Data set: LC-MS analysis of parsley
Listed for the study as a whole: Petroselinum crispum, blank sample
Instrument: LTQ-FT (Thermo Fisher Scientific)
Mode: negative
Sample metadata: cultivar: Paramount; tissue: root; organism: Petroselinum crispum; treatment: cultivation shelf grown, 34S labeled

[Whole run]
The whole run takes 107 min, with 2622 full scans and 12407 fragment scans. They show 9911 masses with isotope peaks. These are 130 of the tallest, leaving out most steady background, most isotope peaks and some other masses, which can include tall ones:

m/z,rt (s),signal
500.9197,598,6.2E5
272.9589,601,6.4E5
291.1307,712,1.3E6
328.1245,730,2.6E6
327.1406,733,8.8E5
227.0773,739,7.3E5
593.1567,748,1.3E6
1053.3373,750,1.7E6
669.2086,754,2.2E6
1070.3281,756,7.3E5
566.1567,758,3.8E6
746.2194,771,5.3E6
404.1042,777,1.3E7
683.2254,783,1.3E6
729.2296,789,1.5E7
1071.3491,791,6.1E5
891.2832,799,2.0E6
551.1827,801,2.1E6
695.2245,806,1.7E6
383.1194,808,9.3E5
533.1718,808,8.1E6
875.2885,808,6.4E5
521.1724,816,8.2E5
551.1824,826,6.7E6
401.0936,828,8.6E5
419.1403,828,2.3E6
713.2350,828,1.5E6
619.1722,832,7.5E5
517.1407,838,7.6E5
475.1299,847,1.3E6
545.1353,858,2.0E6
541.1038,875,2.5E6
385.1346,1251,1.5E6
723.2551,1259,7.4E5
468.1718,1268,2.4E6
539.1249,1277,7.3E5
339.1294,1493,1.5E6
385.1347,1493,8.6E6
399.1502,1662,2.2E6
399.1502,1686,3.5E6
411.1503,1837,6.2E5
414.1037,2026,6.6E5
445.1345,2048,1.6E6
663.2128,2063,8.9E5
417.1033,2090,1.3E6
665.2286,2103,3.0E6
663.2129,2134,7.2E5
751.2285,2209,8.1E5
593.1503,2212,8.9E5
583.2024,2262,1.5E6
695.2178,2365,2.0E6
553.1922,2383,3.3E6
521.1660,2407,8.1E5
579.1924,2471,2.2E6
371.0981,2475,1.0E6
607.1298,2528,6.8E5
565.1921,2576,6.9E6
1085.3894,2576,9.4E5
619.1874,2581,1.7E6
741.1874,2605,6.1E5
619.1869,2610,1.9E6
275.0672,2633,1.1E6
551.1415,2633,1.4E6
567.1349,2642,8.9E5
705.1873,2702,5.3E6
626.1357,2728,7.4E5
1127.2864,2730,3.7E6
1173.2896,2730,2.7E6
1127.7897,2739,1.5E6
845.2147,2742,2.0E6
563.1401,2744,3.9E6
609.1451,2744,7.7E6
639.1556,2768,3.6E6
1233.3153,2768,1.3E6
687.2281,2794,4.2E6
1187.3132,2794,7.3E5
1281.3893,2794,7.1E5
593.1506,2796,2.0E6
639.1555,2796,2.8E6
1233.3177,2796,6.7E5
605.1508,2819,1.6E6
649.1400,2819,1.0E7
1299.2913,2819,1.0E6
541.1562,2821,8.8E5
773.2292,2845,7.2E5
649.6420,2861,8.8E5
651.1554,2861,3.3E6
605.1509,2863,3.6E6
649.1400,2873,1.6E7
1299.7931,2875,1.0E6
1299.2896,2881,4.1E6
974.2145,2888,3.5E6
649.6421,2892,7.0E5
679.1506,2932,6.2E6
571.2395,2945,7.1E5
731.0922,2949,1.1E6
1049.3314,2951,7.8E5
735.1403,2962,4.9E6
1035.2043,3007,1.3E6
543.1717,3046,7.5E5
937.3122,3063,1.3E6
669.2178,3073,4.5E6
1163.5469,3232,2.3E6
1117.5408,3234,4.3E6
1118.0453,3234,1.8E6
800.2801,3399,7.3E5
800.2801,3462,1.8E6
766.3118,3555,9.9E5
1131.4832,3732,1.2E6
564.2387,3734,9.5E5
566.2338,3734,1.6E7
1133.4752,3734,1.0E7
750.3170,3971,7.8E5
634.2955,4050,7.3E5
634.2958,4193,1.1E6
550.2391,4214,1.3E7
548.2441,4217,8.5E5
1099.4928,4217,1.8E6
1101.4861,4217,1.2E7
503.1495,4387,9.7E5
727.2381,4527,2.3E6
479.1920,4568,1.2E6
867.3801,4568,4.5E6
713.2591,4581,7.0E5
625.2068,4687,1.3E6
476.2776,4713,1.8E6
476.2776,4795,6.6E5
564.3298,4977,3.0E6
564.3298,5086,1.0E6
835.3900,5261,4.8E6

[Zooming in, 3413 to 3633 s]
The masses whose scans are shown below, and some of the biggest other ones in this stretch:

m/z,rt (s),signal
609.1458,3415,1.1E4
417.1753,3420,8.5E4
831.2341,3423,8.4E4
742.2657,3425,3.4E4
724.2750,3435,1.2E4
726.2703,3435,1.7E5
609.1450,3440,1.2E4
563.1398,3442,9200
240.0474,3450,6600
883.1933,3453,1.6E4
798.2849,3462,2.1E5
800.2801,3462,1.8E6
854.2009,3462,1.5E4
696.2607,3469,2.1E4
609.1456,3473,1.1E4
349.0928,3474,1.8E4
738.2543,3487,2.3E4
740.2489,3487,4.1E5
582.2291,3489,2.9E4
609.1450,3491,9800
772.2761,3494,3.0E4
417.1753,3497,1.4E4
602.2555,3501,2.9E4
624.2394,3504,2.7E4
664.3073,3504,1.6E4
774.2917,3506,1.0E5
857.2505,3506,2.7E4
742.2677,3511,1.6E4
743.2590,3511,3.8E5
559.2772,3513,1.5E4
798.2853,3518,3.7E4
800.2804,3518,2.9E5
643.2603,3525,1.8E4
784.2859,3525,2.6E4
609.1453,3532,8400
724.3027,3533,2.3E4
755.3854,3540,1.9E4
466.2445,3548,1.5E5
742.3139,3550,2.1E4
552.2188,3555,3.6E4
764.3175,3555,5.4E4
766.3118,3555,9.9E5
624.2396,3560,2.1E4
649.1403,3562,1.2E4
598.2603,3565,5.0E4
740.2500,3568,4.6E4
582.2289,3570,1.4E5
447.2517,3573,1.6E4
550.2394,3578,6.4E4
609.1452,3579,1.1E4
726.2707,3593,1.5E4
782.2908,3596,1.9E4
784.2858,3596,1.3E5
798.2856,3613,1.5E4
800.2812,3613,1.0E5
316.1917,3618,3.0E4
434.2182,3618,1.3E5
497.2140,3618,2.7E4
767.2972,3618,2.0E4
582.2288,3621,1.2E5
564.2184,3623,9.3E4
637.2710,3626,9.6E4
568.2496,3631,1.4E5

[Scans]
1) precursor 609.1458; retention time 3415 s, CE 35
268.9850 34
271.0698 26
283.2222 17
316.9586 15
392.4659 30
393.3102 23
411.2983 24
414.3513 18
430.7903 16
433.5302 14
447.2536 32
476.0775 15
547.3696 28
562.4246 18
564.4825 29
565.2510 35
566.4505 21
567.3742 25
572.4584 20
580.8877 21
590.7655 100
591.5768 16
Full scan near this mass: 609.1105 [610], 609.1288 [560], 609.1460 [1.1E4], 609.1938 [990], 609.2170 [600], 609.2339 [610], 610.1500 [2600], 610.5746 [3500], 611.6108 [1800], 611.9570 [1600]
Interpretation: Best ion formula, uncertain: C27H29O16-. Some main peaks are unassigned, so the spectrum may be mixed.

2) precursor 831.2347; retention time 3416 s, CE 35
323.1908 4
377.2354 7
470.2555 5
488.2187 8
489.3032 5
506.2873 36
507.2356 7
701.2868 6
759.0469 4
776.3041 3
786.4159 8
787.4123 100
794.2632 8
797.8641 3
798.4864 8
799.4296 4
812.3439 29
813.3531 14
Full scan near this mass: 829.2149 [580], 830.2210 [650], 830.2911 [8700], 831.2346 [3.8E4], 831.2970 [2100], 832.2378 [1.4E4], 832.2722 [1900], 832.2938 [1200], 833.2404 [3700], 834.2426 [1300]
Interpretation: Best ion formula, uncertain: C39H43O20-. This scan alone may not settle the call. Some main peaks are unassigned, so the spectrum may be mixed.

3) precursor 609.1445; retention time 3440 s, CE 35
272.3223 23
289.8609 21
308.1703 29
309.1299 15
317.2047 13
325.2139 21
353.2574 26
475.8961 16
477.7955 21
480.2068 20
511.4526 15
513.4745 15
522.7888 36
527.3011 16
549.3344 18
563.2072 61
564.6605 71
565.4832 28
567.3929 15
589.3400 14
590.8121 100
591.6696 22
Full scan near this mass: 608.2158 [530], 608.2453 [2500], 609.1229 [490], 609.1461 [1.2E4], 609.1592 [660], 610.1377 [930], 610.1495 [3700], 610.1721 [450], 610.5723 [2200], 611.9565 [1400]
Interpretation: Best ion formula, uncertain: C27H29O16-. Some main peaks are unassigned, so the spectrum may be mixed.

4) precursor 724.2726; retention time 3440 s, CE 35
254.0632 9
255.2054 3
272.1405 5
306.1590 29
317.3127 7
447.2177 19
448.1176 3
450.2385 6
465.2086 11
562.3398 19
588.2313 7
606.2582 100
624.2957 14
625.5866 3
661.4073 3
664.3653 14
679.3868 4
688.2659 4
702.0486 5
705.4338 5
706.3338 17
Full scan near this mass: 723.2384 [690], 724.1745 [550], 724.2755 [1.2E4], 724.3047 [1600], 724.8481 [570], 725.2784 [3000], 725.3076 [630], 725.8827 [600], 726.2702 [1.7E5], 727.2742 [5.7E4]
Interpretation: Tentative formulas, best first: C37H46N3O8S2-, score 0.11.

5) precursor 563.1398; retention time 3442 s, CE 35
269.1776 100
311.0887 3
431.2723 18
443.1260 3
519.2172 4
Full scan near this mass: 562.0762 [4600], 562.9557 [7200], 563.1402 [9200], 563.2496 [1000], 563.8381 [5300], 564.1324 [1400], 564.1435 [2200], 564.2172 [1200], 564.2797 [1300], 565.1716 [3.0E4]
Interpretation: Best ion formula, uncertain: C26H27O14-. This ion alone may not settle the call. The spectrum may be mixed.

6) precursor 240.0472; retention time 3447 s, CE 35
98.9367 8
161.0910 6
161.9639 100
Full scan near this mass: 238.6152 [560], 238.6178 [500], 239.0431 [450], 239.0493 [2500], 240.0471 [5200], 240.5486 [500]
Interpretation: Likely inorganic or metal-containing ion. (p = 0.65)

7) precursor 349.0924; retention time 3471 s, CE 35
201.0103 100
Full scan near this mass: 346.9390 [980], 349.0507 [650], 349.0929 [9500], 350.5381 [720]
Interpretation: Best ion formula, uncertain: C17H17O8-. This scan alone may not settle the call. Some main peaks are unassigned, so the spectrum may be mixed.

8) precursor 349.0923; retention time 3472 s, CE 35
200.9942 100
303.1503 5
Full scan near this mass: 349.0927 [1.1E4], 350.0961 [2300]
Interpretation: Best ion formula, uncertain: C17H17O8-. This scan alone may not settle the call. Some main peaks are unassigned, so the spectrum may be mixed.

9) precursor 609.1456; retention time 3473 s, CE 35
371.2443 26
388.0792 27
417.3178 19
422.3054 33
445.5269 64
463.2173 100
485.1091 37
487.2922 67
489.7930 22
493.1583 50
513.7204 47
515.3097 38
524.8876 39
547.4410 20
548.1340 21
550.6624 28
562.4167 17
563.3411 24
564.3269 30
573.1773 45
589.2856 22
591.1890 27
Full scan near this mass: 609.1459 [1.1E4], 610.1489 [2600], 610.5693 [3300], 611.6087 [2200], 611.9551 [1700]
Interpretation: Best ion formula, uncertain: C27H29O16-. Some main peaks are unassigned, so the spectrum may be mixed.

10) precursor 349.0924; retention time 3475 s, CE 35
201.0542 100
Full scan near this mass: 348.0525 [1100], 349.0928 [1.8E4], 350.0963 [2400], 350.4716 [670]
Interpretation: Best ion formula, uncertain: C17H17O8-. This scan alone may not settle the call.

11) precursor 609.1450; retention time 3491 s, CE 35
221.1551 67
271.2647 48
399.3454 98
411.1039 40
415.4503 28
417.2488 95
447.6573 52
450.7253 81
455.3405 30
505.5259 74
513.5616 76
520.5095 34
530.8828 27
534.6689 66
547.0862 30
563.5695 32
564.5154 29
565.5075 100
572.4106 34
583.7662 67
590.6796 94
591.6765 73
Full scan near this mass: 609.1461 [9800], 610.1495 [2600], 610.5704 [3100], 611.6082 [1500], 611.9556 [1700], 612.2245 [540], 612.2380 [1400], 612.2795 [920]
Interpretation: Best ion formula, uncertain: C27H29O16-. Some main peaks are unassigned, so the spectrum may be mixed.

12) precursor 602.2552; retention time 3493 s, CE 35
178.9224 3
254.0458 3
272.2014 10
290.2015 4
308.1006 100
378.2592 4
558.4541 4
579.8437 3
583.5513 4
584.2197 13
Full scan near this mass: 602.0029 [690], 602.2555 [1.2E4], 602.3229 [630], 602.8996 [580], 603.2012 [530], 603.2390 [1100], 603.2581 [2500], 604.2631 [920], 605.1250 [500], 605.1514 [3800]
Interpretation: Tentative formulas, best first: C28H45NO9PS-, score 0.11.

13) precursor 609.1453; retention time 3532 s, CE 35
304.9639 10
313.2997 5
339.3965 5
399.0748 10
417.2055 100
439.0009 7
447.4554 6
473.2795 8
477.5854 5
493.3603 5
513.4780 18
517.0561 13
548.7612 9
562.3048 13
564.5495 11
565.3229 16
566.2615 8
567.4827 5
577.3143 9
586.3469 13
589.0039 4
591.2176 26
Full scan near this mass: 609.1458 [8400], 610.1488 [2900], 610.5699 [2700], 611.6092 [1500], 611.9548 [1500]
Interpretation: Best ion formula, uncertain: C27H29O16-. Some main peaks are unassigned, so the spectrum may be mixed.

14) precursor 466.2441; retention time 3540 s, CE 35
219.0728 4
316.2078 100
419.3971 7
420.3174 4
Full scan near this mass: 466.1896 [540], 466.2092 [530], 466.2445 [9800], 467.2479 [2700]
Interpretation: Tentative formulas, best first: C24H36NO8-, score 0.76. If right, neutral C24H37NO8, [M-H]-.

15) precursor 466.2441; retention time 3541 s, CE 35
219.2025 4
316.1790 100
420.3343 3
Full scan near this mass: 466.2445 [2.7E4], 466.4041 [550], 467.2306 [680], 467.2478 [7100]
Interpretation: Ion formula C24H36NO8-; adduct and structure open. This scan alone may not settle the call.

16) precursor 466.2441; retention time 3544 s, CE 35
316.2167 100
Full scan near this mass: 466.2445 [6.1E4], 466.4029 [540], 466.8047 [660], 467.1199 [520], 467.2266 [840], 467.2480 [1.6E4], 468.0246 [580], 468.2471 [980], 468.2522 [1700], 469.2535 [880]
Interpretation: Ion formula C24H36NO8-; adduct and structure open. This scan alone may not settle the call. Some main peaks are unassigned, so the spectrum may be mixed.

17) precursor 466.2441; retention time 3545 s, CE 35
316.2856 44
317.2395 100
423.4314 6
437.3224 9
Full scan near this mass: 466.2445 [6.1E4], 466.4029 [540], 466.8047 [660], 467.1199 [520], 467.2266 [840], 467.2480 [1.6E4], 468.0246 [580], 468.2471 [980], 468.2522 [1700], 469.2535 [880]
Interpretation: Ion formula C24H36NO8-; adduct and structure open. This scan alone may not settle the call. Some main peaks are unassigned, so the spectrum may be mixed.

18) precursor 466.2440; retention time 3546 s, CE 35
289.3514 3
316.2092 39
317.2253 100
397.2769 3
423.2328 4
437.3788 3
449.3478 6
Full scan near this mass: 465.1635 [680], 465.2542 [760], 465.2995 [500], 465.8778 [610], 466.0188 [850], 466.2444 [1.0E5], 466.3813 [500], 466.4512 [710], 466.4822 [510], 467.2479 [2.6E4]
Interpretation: Ion formula C24H36NO8-; adduct and structure open. This scan alone may not settle the call. Some main peaks are unassigned, so the spectrum may be mixed.

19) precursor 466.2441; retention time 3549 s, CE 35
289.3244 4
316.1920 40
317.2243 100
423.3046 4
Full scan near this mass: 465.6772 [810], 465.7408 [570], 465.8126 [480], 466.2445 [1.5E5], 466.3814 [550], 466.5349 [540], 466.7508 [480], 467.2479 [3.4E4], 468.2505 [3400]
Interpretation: Ion formula C24H36NO8-; adduct and structure open. This scan alone may not settle the call. Some main peaks are unassigned, so the spectrum may be mixed.

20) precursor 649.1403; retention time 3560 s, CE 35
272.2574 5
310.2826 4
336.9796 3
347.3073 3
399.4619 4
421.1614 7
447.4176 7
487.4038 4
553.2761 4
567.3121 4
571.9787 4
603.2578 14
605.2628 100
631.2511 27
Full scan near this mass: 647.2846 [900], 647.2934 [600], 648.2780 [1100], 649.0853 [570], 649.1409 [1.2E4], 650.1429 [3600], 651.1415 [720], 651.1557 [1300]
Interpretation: Best ion formula, uncertain: C29H29O17-. This scan alone may not settle the call. Some main peaks are unassigned, so the spectrum may be mixed.

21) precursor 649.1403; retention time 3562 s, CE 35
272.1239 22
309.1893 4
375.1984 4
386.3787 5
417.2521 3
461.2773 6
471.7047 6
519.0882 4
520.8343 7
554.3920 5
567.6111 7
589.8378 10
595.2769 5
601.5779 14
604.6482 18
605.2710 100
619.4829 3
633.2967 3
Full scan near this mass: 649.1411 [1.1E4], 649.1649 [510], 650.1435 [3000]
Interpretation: Best ion formula, uncertain: C29H29O17-. This scan alone may not settle the call. Some main peaks are unassigned, so the spectrum may be mixed.

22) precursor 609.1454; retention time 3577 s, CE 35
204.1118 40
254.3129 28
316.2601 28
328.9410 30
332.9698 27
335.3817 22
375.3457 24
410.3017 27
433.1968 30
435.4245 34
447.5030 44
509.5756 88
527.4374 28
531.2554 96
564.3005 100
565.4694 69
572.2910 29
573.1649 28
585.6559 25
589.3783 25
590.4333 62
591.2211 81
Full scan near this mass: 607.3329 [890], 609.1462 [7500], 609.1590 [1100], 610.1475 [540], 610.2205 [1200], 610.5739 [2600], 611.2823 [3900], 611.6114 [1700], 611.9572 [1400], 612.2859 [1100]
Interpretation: Best ion formula, uncertain: C27H29O16-. Some main peaks are unassigned, so the spectrum may be mixed.

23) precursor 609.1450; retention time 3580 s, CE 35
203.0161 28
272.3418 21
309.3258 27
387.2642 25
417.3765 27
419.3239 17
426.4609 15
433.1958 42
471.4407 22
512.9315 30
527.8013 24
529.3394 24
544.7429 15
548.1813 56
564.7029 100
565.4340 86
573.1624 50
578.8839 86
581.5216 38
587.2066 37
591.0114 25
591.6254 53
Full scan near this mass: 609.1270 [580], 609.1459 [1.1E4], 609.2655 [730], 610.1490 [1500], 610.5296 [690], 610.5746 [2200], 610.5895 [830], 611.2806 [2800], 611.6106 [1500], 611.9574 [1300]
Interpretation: Best ion formula, uncertain: C27H29O16-. This scan alone may not settle the call. Some main peaks are unassigned, so the spectrum may be mixed.

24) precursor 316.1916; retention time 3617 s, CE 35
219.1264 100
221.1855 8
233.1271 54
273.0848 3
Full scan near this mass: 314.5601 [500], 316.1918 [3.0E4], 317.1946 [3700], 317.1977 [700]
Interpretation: Best ion formula, uncertain: C19H26NO3-. (p = 0.58).
Peak assignments:
- 219.1264 = C13H17NO2-•
Ranked candidates for C19H27NO3 [M-H]-:
- nateglinide, CC(C)C1CCC(C(=O)NC(Cc2ccccc2)C(=O)O)CC1, p=0.13
- other, p=0.87

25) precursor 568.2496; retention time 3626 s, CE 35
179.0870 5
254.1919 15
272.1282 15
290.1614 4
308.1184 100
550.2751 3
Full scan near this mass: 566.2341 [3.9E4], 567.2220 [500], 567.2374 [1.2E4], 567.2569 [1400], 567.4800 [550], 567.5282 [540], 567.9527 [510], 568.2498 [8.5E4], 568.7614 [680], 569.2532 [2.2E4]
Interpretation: Tentative formulas, best first: C26H38N3O11-, score 0.12.

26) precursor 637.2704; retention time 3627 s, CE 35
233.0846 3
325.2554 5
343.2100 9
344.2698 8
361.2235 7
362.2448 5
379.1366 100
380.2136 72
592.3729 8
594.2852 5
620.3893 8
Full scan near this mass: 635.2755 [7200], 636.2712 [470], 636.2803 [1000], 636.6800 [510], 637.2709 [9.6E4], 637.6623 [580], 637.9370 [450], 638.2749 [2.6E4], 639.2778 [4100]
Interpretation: Tentative formulas, best first: C22H46N4O15P-, score 0.19.

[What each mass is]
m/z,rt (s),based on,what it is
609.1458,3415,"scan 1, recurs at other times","tentatively C27H29O16- (the spectrum may be mixed) (perhaps background, or a peak's tail)"
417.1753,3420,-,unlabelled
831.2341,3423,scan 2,tentatively C39H43O20- (the spectrum may be mixed)
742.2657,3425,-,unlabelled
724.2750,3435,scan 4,unlabelled
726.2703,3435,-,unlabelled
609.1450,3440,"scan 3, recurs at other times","tentatively C27H29O16- (the spectrum may be mixed) (perhaps background, or a peak's tail)"
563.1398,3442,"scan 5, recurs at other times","tentatively C26H27O14- (the spectrum may be mixed) (perhaps background, or a peak's tail)"
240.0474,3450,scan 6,probably an inorganic or metal-containing ion
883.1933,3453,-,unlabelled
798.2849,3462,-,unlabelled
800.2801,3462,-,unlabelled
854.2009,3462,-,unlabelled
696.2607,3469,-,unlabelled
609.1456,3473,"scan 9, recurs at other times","tentatively C27H29O16- (the spectrum may be mixed) (perhaps background, or a peak's tail)"
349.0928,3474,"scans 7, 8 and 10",tentatively C17H17O8- (the spectrum may be mixed)
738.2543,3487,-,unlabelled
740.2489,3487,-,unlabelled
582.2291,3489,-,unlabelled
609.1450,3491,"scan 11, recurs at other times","tentatively C27H29O16- (the spectrum may be mixed) (perhaps background, or a peak's tail)"
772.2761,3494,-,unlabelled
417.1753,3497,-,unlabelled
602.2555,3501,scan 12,unlabelled
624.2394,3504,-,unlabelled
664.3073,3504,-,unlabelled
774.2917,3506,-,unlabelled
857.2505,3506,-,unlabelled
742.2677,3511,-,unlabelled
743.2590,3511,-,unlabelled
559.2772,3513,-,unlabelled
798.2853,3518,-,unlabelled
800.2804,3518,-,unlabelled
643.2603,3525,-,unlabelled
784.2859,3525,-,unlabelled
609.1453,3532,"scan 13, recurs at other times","tentatively C27H29O16- (the spectrum may be mixed) (perhaps background, or a peak's tail)"
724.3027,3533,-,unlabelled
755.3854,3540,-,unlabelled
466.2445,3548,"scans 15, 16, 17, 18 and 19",probably C24H36NO8-
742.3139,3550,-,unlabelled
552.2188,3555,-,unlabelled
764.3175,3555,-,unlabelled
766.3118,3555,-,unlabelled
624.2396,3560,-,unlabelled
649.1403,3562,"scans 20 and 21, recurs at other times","tentatively C29H29O17- (the spectrum may be mixed) (perhaps background, or a peak's tail)"
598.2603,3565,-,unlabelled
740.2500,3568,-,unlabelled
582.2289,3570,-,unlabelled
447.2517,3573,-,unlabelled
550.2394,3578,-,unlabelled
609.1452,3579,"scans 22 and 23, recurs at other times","tentatively C27H29O16- (the spectrum may be mixed) (perhaps background, or a peak's tail)"
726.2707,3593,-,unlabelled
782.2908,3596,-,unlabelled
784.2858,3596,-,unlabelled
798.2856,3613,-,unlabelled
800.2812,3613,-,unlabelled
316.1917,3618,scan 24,tentatively C19H26NO3-
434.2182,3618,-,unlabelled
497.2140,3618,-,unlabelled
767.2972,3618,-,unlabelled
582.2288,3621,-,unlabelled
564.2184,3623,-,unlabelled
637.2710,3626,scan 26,unlabelled
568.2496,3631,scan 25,unlabelled